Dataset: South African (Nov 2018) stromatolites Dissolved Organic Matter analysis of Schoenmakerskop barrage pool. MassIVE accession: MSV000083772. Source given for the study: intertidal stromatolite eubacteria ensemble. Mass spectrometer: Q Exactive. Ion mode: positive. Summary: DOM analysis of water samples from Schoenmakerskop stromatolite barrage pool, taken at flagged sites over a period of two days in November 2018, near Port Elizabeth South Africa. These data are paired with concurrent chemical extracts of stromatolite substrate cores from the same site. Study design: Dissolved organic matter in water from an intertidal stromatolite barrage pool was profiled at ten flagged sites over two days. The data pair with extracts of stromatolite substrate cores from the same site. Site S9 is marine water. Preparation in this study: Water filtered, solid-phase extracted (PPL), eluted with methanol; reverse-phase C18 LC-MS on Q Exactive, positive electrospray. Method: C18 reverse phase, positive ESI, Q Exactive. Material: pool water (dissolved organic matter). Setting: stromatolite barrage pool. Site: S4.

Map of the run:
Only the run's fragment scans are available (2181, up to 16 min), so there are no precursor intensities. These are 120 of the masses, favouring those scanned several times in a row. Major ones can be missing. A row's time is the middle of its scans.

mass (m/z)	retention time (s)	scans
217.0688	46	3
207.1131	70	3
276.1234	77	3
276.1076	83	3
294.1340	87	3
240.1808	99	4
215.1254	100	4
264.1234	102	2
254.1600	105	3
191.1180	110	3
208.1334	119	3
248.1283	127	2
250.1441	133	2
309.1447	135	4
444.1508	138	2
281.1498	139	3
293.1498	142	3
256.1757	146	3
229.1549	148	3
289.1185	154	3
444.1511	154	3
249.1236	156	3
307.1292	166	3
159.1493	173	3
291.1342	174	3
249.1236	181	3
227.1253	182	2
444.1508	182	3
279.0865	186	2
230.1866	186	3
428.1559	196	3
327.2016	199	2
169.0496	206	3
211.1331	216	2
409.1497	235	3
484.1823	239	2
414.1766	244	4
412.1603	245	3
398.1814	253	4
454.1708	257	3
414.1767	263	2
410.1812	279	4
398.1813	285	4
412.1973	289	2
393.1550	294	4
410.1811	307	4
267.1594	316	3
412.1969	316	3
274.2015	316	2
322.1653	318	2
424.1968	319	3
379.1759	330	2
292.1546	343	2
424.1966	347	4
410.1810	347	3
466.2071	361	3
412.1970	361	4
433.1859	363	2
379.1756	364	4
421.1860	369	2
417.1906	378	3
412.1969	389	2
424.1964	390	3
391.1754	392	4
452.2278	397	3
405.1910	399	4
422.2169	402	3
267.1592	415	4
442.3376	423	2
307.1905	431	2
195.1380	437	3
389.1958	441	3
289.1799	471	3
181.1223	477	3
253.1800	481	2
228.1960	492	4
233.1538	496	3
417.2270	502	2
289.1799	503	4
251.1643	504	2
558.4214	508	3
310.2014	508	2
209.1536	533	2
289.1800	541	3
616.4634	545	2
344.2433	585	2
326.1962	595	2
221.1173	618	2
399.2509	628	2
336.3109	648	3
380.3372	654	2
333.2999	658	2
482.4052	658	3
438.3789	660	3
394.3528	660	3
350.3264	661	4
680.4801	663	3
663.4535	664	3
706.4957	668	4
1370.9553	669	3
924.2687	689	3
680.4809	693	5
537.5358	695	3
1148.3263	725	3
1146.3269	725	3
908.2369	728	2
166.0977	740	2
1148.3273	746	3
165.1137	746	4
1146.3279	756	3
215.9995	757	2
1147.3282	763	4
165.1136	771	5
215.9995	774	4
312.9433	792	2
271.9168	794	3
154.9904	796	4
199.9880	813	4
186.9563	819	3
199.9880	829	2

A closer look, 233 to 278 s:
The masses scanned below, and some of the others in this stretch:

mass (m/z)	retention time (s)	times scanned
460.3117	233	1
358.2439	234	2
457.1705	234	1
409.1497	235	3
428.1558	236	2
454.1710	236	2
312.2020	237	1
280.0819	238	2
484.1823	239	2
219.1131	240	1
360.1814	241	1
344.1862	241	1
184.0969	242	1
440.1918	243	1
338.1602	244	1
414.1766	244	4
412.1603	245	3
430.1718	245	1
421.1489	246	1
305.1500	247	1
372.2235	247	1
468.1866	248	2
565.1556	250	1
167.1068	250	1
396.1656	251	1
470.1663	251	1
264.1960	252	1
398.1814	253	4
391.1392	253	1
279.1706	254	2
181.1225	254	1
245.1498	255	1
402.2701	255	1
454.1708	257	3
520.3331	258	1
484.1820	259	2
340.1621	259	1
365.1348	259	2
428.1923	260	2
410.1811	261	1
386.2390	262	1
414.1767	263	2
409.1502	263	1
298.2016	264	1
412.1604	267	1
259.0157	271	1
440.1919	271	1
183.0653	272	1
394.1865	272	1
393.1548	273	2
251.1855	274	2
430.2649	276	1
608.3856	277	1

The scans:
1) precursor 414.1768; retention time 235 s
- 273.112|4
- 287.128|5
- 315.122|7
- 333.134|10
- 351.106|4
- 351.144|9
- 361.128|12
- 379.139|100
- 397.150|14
C19H28NO9+; most likely C19H24O9 as [M+NH4]+. No structure assigned. Confidence 0.95.
Assigned peaks: 273.112 C16H17O4+; 287.128 C17H19O4+; 315.122 C18H19O5+; 333.134 C18H21O6+; 351.106 C17H19O8+; 351.144 C18H23O7+ (loss of CH5NO2); 361.128 C19H21O7+ (loss of 2 H2O + NH3); 379.139 C19H23O8+ (loss of H2O + NH3); 397.150 C19H25O9+ (loss of NH3)

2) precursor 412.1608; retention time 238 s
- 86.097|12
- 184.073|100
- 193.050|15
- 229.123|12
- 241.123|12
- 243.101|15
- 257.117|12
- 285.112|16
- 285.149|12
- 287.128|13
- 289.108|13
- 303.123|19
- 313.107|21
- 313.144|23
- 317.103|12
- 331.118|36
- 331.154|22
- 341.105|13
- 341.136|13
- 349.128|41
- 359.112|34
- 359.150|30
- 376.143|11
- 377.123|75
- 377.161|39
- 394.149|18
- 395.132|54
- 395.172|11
Neutral losses: H2O to 394.149, H2O + NH3 to 377.123. By mass alone: 86.097 C5H12N+. Formula: undetermined. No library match.

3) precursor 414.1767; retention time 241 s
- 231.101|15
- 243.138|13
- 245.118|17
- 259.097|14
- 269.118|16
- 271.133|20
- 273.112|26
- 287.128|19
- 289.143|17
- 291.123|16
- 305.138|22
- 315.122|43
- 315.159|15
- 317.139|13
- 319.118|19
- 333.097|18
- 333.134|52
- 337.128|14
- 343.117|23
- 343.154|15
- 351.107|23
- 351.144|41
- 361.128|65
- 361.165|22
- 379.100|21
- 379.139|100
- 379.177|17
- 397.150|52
C19H28NO9+; most likely C19H24O9 as [M+NH4]+. No structure assigned. Confidence 0.97.
Assigned peaks: 231.101 C14H15O3+; 243.138 C16H19O2+; 245.118 C15H17O3+; 269.118 C17H17O3+; 271.133 C17H19O3+; 273.112 C16H17O4+; 287.128 C17H19O4+; 289.143 C17H21O4+; 291.123 C16H19O5+; 305.138 C17H21O5+; 315.122 C18H19O5+; 317.139 C18H21O5+; 319.118 C17H19O6+; 333.097 C17H17O7+; 333.134 C18H21O6+; 337.128 C17H21O7+ (loss of C2H7NO2); 343.117 C19H19O6+; 351.107 C17H19O8+; 351.144 C18H23O7+ (loss of CH5NO2); 361.128 C19H21O7+ (loss of 2 H2O + NH3); 379.139 C19H23O8+ (loss of H2O + NH3); 397.150 C19H25O9+ (loss of NH3)

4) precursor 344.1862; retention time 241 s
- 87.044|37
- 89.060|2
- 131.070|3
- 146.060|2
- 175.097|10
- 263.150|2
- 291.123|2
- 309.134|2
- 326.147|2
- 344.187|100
Tentative formulas, best first: C20H26NO4+ 0.93. If right, neutral C20H25NO4, [M+H]+. If C20H26NO4+: fragments: 175.097 C8H15O4+, 146.060 C9H8NO+, 131.070 C6H11O3+, 87.044 C4H7O2+. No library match.

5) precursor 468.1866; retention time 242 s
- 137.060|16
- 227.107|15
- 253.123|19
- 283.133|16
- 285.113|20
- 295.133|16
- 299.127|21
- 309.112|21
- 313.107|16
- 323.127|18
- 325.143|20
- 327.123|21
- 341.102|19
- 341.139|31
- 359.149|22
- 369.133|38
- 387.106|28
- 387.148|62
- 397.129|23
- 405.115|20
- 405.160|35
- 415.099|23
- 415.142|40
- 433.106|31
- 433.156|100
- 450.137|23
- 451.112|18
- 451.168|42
Formula: undetermined. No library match.

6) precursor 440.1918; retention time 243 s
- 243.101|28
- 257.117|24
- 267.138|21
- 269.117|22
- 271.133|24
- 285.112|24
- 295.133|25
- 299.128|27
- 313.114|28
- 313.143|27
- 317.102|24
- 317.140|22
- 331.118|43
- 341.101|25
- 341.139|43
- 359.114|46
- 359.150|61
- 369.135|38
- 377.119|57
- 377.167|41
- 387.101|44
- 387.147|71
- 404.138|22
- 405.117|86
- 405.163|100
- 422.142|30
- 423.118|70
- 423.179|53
C21H30NO9+; most likely C21H26O9 as [M+NH4]+. No structure assigned.

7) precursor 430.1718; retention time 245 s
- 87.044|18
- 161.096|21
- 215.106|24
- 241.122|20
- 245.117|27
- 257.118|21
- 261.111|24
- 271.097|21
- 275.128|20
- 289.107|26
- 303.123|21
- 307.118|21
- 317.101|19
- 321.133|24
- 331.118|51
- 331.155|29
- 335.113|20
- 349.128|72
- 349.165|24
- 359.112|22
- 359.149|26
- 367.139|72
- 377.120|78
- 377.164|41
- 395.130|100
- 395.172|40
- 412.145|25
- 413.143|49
C19H28NO10+; most likely C19H24O10 as [M+NH4]+. No structure assigned. Confidence 0.94.
Assigned peaks: 87.044 C4H7O2+; 161.096 C11H13O+; 215.106 C14H15O2+; 241.122 C16H17O2+; 245.117 C15H17O3+; 257.118 C16H17O3+; 261.111 C15H17O4+; 271.097 C16H15O4+; 275.128 C16H19O4+; 289.107 C16H17O5+; 303.123 C17H19O5+; 307.118 C16H19O6+; 317.101 C17H17O6+; 321.133 C17H21O6+; 331.118 C18H19O6+; 335.113 C17H19O7+; 349.128 C18H21O7+; 359.112 C19H19O7+; 367.139 C18H23O8+ (loss of CH5NO2); 413.143 C19H25O10+ (loss of NH3)

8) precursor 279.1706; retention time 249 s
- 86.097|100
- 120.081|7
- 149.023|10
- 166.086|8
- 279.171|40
[M+H]+ of C15H22N2O3; a weak lead is H-Leu-Phe-OH, CC(C)CC(N)C(=O)NC(Cc1ccccc1)C(=O)O or something close to it. Confidence 0.57. Class: Carboxylic acids and derivatives.
Assigned peaks: 86.097 C5H12N+; 120.081 C8H10N+; 149.023 C8H5O3+; 166.086 C9H12NO2+; 279.171 precursor
Structure candidates for C15H22N2O3 [M+H]+, most likely first: H-Leu-Phe-OH, CC(C)CC(N)C(=O)NC(Cc1ccccc1)C(=O)O: 0.26; H-Ile-Phe, CCC(C)C(N)C(=O)NC(Cc1ccccc1)C(=O)O: 0.07; something else: 0.67

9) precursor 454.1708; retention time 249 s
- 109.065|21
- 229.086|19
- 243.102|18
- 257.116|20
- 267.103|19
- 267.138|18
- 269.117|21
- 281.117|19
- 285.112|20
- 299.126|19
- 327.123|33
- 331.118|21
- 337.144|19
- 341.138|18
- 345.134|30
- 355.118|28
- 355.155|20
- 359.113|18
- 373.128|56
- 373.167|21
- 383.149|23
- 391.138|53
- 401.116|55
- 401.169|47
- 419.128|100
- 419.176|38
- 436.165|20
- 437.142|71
Ion formula C21H28NO10+; adduct and structure open. A better scan would help confirm this. Confidence 0.93.
Assigned peaks: 109.065 C7H9O+; 229.086 C14H13O3+; 243.102 C15H15O3+; 257.116 C16H17O3+; 267.138 C18H19O2+; 269.117 C17H17O3+; 281.117 C18H17O3+; 285.112 C17H17O4+; 327.123 C19H19O5+; 331.118 C18H19O6+; 341.138 C20H21O5+; 345.134 C19H21O6+; 355.118 C20H19O6+; 359.113 C19H19O7+; 373.128 C20H21O7+; 391.138 C20H23O8+ (loss of CH5NO2); 401.169 C18H27NO9+•

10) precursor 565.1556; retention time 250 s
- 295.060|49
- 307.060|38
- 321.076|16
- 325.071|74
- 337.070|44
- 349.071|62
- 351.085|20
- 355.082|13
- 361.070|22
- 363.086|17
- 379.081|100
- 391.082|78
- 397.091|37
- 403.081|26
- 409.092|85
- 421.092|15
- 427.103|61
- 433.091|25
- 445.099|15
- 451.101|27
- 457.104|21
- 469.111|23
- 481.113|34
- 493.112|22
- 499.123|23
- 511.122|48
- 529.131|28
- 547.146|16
Ion formula C26H29O14+; adduct and structure open. Confidence 1.00. Class: Flavonoids.
Assigned peaks: 295.060 C17H11O5+; 307.060 C18H11O5+; 321.076 C19H13O5+; 325.071 C18H13O6+; 337.070 C19H13O6+; 355.082 C19H15O7+; 397.091 C21H17O8+; 403.081 C23H15O7+; 421.092 C23H17O8+; 427.103 C22H19O9+; 433.091 C24H17O8+; 445.099 C18H21O13+; 451.101 C24H19O9+; 481.113 C25H21O10+; 493.112 C26H21O10+; 499.123 C25H23O11+; 547.146 C26H27O13+ (loss of H2O)

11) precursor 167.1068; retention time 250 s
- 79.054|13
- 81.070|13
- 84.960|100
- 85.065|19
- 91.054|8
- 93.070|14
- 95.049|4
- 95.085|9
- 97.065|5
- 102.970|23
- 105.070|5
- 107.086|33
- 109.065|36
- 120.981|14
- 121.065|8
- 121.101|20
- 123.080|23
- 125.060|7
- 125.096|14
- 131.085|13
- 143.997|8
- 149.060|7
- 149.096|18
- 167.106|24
C10H15O2+; most likely C10H14O2 as [M+H]+. No structure assigned. Confidence 0.84.
Assigned peaks: 79.054 C6H7+ (loss of C4H8O2); 81.070 C6H9+ (loss of C4H6O2); 85.065 C5H9O+ (loss of C5H6O); 91.054 C7H7+ (loss of C3H8O2); 93.070 C7H9+ (loss of C3H6O2); 95.049 C6H7O+ (loss of C4H8O); 95.085 C7H11+ (loss of C3H4O2); 97.065 C6H9O+ (loss of C4H6O); 105.070 C8H9+ (loss of C2H6O2); 107.086 C8H11+ (loss of C2H4O2); 109.065 C7H9O+ (loss of C3H6O); 121.065 C8H9O+ (loss of C2H6O); 123.080 C8H11O+ (loss of C2H4O); 125.060 C7H9O2+ (loss of C3H6); 125.096 C8H13O+ (loss of C2H2O); 131.085 C10H11+ (loss of 2 H2O); 149.096 C10H13O+ (loss of H2O); 167.106 precursor

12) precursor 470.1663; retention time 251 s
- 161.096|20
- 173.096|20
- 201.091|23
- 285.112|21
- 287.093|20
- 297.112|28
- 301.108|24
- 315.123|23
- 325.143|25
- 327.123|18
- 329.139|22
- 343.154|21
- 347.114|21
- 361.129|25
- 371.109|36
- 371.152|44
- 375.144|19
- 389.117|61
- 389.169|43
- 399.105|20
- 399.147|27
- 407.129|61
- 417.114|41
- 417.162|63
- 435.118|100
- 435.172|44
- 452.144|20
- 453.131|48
Best ion formula, uncertain: C21H28NO11+. Confidence 0.81.
Assigned peaks: 161.096 C11H13O+; 173.096 C12H13O+; 201.091 C13H13O2+; 285.112 C17H17O4+; 297.112 C18H17O4+; 315.123 C18H19O5+; 325.143 C20H21O4+; 327.123 C19H19O5+; 329.139 C19H21O5+; 343.154 C20H23O5+; 347.114 C18H19O7+; 361.129 C19H21O7+; 375.144 C20H23O7+ (loss of CH5NO4); 417.162 C18H27NO10+•

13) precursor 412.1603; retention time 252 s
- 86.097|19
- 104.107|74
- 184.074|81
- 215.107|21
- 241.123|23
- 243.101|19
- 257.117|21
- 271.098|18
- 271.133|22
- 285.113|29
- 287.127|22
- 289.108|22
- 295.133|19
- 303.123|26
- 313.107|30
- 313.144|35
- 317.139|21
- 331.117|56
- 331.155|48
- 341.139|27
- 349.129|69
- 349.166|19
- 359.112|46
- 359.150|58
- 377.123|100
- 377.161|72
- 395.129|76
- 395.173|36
Neutral losses: H2O + NH3 to 377.123. By mass alone: 104.107 C5H14NO+, 86.097 C5H12N+. Commonly read as 104.107 (choline), though other structures fit. Formula: undetermined. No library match.

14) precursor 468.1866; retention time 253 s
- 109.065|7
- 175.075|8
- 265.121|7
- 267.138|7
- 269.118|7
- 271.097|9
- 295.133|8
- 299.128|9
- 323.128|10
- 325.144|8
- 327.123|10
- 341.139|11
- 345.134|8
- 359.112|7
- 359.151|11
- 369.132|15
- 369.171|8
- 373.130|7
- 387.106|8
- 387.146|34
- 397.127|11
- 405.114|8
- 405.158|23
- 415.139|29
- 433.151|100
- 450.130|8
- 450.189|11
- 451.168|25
C22H30NO10+; most likely C22H26O10 as [M+NH4]+. No structure assigned.

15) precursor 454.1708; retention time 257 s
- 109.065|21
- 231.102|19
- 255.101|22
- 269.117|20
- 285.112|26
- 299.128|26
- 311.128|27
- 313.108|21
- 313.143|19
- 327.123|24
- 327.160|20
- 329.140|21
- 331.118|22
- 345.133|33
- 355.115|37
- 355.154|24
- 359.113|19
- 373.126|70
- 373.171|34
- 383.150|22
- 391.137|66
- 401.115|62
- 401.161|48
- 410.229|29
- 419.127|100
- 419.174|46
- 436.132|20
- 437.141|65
By mass alone: 109.065 C7H9O+. Formula: undetermined. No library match.

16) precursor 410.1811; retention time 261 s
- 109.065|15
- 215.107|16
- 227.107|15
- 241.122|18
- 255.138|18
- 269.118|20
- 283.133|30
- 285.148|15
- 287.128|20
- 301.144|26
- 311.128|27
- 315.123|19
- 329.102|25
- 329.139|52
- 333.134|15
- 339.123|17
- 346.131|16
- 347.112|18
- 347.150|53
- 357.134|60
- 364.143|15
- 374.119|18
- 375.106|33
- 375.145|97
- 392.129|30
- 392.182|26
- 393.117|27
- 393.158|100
Neutral losses: H2O + NH3 to 375.145. By mass alone: 109.065 C7H9O+. Formula: undetermined. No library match.

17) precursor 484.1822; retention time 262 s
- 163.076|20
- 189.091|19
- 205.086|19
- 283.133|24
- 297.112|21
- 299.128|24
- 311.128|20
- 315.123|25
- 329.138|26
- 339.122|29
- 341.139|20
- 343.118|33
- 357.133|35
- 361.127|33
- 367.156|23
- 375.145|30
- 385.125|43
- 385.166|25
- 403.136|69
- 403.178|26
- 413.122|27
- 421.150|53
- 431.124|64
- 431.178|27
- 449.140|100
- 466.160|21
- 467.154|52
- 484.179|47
Ion formula C22H30NO11+; adduct and structure open. Confidence 0.91.
Assigned peaks: 163.076 C10H11O2+; 189.091 C12H13O2+; 205.086 C12H13O3+; 283.133 C18H19O3+; 299.128 C18H19O4+; 311.128 C19H19O4+; 315.123 C18H19O5+; 329.138 C19H21O5+; 339.122 C20H19O5+; 341.139 C20H21O5+; 343.118 C19H19O6+; 357.133 C20H21O6+; 361.127 C19H21O7+; 413.122 C22H21O8+; 421.150 C21H25O9+ (loss of CH5NO2); 431.178 C19H29NO10+•; 467.154 C22H27O11+ (loss of NH3); 484.179 precursor

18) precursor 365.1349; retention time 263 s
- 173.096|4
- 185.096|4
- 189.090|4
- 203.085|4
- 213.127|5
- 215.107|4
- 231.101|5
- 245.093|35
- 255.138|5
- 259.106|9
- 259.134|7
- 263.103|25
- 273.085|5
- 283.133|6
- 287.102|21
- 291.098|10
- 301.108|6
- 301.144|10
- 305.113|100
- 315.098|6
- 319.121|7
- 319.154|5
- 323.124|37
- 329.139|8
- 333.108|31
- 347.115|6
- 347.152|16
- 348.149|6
Neutral losses: CH4O to 333.108, C2H2O to 323.124, C2H4O2 to 305.113. Formula: undetermined. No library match.

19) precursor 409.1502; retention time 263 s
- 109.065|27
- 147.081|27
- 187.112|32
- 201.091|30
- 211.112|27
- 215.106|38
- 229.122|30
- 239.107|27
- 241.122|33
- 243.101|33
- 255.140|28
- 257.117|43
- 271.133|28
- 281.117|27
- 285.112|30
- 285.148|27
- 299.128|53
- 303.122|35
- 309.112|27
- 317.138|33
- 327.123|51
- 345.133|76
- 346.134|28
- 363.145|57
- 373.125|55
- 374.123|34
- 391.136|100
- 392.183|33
Ion formula C20H25O9+; adduct and structure open. Confidence 1.00.
Assigned peaks: 109.065 C7H9O+; 147.081 C10H11O+; 187.112 C13H15O+; 201.091 C13H13O2+; 211.112 C15H15O+; 215.106 C14H15O2+; 229.122 C15H17O2+; 239.107 C16H15O2+; 241.122 C16H17O2+; 243.101 C15H15O3+; 257.117 C16H17O3+; 271.133 C17H19O3+; 281.117 C18H17O3+; 285.112 C17H17O4+; 285.148 C18H21O3+; 299.128 C18H19O4+; 303.122 C17H19O5+; 309.112 C19H17O4+; 317.138 C18H21O5+ (loss of C2H4O4); 327.123 C19H19O5+; 345.133 C19H21O6+ (loss of CH2O2 + H2O)

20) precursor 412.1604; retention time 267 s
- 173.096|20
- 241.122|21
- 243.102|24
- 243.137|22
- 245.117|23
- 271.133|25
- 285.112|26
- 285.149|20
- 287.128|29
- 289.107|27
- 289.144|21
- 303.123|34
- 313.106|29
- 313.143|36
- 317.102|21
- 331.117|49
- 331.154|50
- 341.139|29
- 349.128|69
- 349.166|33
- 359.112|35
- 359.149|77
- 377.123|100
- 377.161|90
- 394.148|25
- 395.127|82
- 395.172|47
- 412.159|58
C19H26NO9+; most likely C19H22O9 as [M+NH4]+. No structure assigned. Confidence 0.89.
Assigned peaks: 173.096 C12H13O+; 241.122 C16H17O2+; 243.102 C15H15O3+; 243.137 C16H19O2+; 245.117 C15H17O3+; 271.133 C17H19O3+; 285.112 C17H17O4+; 285.149 C18H21O3+; 287.128 C17H19O4+; 289.107 C16H17O5+; 289.144 C17H21O4+; 303.123 C17H19O5+; 313.106 C18H17O5+; 317.102 C17H17O6+; 331.117 C18H19O6+; 349.128 C18H21O7+ (loss of CH5NO2); 359.112 C19H19O7+ (loss of 2 H2O + NH3); 377.123 C19H21O8+ (loss of H2O + NH3); 412.159 precursor

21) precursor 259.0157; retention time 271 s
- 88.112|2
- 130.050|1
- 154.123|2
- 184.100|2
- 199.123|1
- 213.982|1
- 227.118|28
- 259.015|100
Formula: undetermined. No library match.

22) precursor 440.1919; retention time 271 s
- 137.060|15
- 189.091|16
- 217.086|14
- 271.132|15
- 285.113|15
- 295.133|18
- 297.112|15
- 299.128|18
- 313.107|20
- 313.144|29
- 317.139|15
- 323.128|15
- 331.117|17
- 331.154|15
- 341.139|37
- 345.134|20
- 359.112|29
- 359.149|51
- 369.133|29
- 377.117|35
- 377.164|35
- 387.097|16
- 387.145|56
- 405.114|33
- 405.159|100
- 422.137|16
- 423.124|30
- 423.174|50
C21H30NO9+; most likely C21H26O9 as [M+NH4]+. No structure assigned. Confidence 0.91.
Assigned peaks: 137.060 C8H9O2+; 189.091 C12H13O2+; 217.086 C13H13O3+; 271.132 C17H19O3+; 295.133 C19H19O3+; 297.112 C18H17O4+; 299.128 C18H19O4+; 313.107 C18H17O5+; 313.144 C19H21O4+; 317.139 C18H21O5+; 323.128 C20H19O4+; 331.117 C18H19O6+; 331.154 C19H23O5+; 341.139 C20H21O5+; 345.134 C19H21O6+; 359.112 C19H19O7+; 359.149 C20H23O6+; 369.133 C21H21O6+; 387.145 C21H23O7+ (loss of 2 H2O + NH3)

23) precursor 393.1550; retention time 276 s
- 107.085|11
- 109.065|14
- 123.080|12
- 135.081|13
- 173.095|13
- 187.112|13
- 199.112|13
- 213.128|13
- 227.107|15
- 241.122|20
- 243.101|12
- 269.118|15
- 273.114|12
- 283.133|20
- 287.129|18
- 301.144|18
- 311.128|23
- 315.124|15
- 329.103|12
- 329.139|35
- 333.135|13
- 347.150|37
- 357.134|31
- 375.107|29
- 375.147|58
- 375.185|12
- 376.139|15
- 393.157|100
Neutral losses: 2 H2O to 357.134, CH2O2 to 347.150, CH2O2 + H2O to 329.139. By mass alone: 123.080 C8H11O+, 109.065 C7H9O+, 107.085 C8H11+. Formula: undetermined. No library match.

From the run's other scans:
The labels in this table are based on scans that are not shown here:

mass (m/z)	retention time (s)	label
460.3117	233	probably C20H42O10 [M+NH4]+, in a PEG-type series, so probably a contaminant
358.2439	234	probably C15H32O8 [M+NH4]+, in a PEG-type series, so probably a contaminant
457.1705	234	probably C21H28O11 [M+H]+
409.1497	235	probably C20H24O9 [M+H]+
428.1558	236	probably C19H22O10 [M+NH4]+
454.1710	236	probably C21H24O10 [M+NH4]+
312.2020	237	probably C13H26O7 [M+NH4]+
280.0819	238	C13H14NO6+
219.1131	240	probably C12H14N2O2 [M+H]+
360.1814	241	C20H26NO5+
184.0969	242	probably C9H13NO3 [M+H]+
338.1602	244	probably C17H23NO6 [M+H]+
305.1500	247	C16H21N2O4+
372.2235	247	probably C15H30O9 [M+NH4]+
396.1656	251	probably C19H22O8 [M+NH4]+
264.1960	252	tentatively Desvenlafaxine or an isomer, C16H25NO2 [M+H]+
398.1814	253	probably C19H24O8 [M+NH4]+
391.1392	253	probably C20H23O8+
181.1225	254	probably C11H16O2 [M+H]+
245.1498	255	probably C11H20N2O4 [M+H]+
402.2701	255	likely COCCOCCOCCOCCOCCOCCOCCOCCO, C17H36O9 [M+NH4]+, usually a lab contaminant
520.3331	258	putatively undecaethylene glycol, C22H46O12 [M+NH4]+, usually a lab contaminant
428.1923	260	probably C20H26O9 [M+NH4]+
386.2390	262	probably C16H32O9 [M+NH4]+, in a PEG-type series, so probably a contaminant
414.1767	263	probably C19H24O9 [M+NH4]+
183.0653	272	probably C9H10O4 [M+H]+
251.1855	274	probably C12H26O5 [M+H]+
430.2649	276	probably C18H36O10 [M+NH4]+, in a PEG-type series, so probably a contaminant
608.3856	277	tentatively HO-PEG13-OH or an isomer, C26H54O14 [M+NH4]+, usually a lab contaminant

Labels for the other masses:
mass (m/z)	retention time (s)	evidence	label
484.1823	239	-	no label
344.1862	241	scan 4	no label
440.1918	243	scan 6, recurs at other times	probably C21H26O9 [M+NH4]+ (perhaps background, or a peak's tail)
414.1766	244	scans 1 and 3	probably C19H24O9 [M+NH4]+
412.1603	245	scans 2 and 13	no label
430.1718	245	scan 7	probably C19H24O10 [M+NH4]+
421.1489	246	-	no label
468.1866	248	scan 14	probably C22H26O10 [M+NH4]+
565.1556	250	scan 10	C26H29O14+
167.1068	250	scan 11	probably C10H14O2 [M+H]+
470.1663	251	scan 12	tentatively C21H28NO11+
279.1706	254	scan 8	tentatively H-Leu-Phe-OH or an isomer, C15H22N2O3 [M+H]+
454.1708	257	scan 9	probably C21H28NO10+
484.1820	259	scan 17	C22H30NO11+
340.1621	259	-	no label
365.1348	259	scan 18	no label
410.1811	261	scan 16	no label
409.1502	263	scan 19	C20H25O9+
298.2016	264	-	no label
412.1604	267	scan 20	probably C19H22O9 [M+NH4]+
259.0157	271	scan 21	no label
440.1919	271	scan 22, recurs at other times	probably C21H26O9 [M+NH4]+ (perhaps background, or a peak's tail)
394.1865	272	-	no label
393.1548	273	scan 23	no label